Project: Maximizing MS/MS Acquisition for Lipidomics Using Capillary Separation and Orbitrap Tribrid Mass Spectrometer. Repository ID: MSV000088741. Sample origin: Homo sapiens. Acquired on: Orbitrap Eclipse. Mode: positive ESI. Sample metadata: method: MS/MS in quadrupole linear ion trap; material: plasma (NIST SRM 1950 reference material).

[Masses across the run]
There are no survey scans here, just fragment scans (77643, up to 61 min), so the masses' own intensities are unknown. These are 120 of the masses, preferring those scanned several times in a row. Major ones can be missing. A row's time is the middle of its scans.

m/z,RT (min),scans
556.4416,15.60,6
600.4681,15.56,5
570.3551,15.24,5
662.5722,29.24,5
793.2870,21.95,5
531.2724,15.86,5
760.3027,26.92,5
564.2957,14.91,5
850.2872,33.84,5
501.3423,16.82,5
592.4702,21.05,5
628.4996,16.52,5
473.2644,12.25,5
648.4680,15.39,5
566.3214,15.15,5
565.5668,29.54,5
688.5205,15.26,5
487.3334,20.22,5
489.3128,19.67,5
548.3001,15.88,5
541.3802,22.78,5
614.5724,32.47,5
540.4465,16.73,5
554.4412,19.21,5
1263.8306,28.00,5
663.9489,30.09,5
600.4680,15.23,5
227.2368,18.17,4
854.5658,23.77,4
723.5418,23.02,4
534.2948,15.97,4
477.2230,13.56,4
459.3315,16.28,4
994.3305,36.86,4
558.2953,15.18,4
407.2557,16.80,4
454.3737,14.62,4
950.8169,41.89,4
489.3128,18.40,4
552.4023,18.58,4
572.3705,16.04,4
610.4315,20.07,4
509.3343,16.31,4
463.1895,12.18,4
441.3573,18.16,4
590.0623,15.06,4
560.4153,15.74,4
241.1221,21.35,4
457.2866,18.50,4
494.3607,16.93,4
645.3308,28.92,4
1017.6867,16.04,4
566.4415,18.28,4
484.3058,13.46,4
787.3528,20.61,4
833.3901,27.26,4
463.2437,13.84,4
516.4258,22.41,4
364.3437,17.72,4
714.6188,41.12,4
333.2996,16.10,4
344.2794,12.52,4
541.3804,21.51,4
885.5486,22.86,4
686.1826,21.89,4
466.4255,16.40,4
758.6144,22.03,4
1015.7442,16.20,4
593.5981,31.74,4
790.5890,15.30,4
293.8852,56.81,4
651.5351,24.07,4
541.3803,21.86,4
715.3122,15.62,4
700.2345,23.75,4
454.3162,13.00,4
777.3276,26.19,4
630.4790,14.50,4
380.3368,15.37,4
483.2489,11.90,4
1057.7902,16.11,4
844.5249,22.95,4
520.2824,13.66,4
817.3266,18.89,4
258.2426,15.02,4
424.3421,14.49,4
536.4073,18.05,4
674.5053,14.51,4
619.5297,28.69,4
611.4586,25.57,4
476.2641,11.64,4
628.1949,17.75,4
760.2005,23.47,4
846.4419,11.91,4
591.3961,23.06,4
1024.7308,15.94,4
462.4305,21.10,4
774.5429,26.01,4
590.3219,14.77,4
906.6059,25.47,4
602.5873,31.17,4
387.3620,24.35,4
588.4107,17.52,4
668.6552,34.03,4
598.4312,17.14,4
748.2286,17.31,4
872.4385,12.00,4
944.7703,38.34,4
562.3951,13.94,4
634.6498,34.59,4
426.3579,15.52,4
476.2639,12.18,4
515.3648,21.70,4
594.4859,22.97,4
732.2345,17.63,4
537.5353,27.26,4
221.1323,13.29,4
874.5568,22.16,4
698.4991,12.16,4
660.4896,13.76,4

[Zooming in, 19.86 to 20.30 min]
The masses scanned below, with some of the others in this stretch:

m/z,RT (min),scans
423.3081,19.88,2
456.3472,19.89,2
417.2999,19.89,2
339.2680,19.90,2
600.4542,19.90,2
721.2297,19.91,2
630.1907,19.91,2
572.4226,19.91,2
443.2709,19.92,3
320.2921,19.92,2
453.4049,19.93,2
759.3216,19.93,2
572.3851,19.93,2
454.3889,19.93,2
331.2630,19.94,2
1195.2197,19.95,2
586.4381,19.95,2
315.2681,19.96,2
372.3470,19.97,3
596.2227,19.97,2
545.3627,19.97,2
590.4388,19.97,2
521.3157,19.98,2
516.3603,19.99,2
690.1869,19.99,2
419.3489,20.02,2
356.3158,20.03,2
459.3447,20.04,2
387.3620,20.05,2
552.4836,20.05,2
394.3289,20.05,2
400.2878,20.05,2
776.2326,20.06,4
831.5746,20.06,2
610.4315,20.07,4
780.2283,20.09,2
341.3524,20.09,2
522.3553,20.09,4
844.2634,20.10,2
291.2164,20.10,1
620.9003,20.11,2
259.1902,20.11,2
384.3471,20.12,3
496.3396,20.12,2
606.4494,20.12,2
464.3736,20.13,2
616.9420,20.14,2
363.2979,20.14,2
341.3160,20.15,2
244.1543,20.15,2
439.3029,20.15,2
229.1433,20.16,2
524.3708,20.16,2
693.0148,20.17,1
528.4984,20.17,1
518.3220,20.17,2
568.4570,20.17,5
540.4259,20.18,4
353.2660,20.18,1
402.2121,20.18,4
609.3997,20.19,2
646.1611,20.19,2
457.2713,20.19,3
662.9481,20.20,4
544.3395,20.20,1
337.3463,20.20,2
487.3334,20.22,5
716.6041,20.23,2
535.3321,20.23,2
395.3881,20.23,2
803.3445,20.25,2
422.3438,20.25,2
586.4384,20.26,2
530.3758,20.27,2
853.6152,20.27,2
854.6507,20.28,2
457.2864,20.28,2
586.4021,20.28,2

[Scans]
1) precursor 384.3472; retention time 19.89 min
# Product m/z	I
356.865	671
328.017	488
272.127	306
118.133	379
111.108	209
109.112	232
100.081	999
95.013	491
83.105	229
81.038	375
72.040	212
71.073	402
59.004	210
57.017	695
Formula: undetermined. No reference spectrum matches.

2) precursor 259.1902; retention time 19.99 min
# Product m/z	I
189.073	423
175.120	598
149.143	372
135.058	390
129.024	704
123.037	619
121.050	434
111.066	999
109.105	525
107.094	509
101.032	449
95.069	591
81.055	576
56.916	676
Formula: undetermined. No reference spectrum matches.

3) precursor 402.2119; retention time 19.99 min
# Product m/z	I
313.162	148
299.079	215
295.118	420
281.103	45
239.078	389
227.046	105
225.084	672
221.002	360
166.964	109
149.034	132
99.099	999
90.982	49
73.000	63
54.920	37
Reads as siloxane background ion. This scan alone may not settle the call.

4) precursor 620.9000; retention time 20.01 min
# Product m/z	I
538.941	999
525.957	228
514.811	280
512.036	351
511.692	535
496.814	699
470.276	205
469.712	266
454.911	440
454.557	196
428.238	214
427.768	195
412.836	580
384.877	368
Reads as inorganic or metal-containing ion.

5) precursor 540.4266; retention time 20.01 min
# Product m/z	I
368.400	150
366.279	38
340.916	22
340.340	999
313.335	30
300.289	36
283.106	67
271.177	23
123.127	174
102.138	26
The ion is C31H58NO6+. This scan alone may not settle the call.

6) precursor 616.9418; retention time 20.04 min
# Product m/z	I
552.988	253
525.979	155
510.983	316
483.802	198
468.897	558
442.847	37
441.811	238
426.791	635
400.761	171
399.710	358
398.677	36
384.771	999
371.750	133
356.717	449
Reads as inorganic or metal-containing ion.

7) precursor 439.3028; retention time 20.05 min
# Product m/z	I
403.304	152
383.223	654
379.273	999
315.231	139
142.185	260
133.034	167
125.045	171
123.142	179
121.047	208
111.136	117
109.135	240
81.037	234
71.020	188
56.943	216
Formula: undetermined. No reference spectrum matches.

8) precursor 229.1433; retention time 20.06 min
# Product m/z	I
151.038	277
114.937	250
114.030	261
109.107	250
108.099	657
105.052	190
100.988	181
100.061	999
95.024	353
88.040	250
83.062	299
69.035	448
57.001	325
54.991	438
Ion formula probably C12H21O4+. This ion alone may not settle the call.

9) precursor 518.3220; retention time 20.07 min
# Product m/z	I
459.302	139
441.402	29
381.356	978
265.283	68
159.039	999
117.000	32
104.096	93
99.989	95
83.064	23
Ion formula probably C24H50NNaO7P+. This ion alone may not settle the call.

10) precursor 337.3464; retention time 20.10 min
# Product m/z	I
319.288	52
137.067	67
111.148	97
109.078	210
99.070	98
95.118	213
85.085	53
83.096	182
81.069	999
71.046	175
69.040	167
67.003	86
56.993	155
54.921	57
The ion is C23H45O+. This scan alone may not settle the call.

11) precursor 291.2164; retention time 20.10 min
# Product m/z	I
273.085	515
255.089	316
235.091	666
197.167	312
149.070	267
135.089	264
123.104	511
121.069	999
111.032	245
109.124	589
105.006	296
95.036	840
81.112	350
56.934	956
Formula: undetermined. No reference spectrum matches.

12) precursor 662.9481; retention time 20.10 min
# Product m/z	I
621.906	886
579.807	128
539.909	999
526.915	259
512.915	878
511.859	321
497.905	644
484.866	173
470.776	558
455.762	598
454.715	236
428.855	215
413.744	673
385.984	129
Reads as inorganic or metal-containing ion.

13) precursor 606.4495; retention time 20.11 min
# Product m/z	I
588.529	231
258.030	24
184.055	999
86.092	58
The ion is C32H65NO7P+. This scan alone may not settle the call. Much of the strong signal is not assigned to this ion.

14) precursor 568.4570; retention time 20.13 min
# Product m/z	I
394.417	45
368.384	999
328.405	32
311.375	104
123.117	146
Ion formula probably C33H62NO6+. This scan alone may not settle the call.

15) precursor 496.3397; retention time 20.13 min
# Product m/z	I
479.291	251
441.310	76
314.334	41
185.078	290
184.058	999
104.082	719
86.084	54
The ion is C24H51NO7P+. This scan alone may not settle the call.

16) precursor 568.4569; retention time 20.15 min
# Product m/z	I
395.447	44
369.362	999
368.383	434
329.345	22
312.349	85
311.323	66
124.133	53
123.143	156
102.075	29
Ion formula probably C33H62NO6+. This scan alone may not settle the call.

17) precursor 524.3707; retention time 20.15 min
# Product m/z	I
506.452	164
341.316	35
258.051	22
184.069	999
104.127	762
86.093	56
The ion is C26H55NO7P+.

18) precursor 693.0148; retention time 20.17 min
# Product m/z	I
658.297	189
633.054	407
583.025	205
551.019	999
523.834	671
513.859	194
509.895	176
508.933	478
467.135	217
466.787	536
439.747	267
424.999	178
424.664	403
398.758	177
Reads as inorganic or metal-containing ion.

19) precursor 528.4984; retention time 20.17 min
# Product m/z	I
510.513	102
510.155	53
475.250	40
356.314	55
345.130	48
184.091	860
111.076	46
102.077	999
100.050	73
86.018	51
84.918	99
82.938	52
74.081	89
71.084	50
Ion formula probably C32H66NO4+.

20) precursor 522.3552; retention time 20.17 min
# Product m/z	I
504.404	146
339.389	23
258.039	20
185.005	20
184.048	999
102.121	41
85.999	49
The ion is C26H53NO7P+. Likely class: Glycerophospholipids. This scan alone may not settle the call.

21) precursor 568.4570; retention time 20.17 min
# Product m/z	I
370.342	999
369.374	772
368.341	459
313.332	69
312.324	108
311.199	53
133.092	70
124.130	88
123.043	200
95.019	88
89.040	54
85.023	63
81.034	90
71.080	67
Ion formula probably C33H62NO6+.
Peak formulas, by exact mass: 81.034: C5H5O+ | 123.043: C7H7O2+ | 311.199: C21H27O2+ | 312.324: C20H42NO+

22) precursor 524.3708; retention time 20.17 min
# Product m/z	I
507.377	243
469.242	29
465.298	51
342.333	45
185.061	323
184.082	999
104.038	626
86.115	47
The ion is C26H55NO7P+. This scan alone may not settle the call.

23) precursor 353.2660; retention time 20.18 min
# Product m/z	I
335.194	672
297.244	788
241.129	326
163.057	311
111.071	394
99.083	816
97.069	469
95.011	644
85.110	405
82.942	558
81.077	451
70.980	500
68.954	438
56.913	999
Formula: undetermined. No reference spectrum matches.

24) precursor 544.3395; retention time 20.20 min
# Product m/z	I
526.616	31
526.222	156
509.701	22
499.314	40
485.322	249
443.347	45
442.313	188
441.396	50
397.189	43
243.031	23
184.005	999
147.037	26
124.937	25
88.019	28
The ion is C28H51NO7P+. This scan alone may not settle the call. Much of the strong signal is not assigned to this ion.

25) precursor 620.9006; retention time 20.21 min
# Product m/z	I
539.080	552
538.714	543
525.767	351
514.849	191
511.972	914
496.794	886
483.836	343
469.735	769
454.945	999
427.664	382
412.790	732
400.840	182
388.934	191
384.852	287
Reads as inorganic or metal-containing ion.

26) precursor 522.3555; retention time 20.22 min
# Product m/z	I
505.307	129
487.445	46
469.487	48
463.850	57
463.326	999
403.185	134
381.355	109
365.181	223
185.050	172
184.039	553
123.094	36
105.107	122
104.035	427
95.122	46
The ion is C26H53NO7P+. This scan alone may not settle the call. Much of the strong signal is not assigned to this ion.

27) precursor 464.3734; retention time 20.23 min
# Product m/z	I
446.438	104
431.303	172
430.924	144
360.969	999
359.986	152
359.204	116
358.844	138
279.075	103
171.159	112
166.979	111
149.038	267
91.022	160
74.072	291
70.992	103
Ion formula probably C28H50NO4+. Much of the strong signal is not assigned to this ion.

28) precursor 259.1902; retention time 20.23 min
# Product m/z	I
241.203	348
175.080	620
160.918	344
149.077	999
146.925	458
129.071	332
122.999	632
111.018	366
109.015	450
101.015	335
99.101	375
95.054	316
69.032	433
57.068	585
Formula: undetermined. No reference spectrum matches.

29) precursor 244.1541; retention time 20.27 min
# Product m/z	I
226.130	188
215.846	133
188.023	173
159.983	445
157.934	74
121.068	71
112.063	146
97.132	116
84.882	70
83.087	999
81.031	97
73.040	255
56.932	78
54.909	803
Ion formula probably C12H22NO4+. Much of the strong signal is not assigned to this ion.

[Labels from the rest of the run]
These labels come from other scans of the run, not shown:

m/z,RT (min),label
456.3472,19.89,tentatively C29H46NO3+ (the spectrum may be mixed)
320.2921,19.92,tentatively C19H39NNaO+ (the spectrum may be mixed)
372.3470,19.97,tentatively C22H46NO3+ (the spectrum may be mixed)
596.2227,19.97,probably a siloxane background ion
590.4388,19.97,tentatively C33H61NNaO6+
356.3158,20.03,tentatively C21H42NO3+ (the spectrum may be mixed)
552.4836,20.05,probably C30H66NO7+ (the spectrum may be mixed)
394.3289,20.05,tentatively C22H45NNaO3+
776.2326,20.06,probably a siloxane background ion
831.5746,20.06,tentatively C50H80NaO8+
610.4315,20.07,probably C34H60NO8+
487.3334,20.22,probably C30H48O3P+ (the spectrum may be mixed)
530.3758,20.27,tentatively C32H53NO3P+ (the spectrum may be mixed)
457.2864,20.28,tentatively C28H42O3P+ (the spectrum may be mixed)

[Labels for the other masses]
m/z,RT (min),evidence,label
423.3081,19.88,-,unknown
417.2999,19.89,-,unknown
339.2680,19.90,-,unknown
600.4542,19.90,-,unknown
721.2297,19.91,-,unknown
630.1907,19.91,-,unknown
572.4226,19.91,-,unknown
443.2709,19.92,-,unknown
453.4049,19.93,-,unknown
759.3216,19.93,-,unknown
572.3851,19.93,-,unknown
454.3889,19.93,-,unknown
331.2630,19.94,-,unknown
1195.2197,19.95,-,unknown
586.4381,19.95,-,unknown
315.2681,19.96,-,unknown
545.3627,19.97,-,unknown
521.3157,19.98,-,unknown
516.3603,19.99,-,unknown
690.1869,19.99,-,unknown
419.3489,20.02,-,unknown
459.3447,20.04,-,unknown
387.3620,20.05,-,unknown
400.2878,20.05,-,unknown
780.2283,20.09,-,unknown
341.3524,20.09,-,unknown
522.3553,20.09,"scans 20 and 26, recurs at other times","probably C26H53NO7P+ (perhaps background, or a peak's tail)"
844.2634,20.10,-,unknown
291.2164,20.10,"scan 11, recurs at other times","unknown (perhaps background, or a peak's tail)"
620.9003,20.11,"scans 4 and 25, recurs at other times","probably an inorganic or metal-containing ion (perhaps background, or a peak's tail)"
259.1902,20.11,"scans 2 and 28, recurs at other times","unknown (perhaps background, or a peak's tail)"
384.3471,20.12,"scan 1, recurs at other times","unknown (perhaps background, or a peak's tail)"
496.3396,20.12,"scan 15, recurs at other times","probably C24H51NO7P+ (perhaps background, or a peak's tail)"
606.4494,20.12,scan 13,probably C32H65NO7P+ (the spectrum may be mixed)
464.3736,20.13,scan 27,tentatively C28H50NO4+ (the spectrum may be mixed)
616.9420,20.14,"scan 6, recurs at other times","probably an inorganic or metal-containing ion (perhaps background, or a peak's tail)"
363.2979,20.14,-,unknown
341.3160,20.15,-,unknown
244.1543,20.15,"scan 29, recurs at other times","tentatively C12H22NO4+ (the spectrum may be mixed) (perhaps background, or a peak's tail)"
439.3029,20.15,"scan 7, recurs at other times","unknown (perhaps background, or a peak's tail)"
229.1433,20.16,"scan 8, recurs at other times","tentatively C12H21O4+ (perhaps background, or a peak's tail)"
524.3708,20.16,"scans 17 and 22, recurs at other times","probably C26H55NO7P+ (perhaps background, or a peak's tail)"
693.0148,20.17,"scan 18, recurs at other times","probably an inorganic or metal-containing ion (perhaps background, or a peak's tail)"
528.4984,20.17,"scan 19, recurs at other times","tentatively C32H66NO4+ (perhaps background, or a peak's tail)"
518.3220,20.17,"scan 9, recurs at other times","tentatively C24H50NNaO7P+ (perhaps background, or a peak's tail)"
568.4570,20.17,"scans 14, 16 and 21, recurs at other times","tentatively C33H62NO6+ (perhaps background, or a peak's tail)"
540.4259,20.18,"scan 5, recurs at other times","probably C31H58NO6+ (perhaps background, or a peak's tail)"
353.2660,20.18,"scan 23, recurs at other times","unknown (perhaps background, or a peak's tail)"
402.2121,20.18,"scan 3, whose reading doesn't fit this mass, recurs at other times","unknown (perhaps background, or a peak's tail)"
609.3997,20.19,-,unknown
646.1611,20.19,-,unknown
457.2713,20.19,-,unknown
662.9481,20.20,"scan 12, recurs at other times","probably an inorganic or metal-containing ion (perhaps background, or a peak's tail)"
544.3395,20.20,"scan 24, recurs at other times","probably C28H51NO7P+ (the spectrum may be mixed) (perhaps background, or a peak's tail)"
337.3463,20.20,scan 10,probably C23H45O+
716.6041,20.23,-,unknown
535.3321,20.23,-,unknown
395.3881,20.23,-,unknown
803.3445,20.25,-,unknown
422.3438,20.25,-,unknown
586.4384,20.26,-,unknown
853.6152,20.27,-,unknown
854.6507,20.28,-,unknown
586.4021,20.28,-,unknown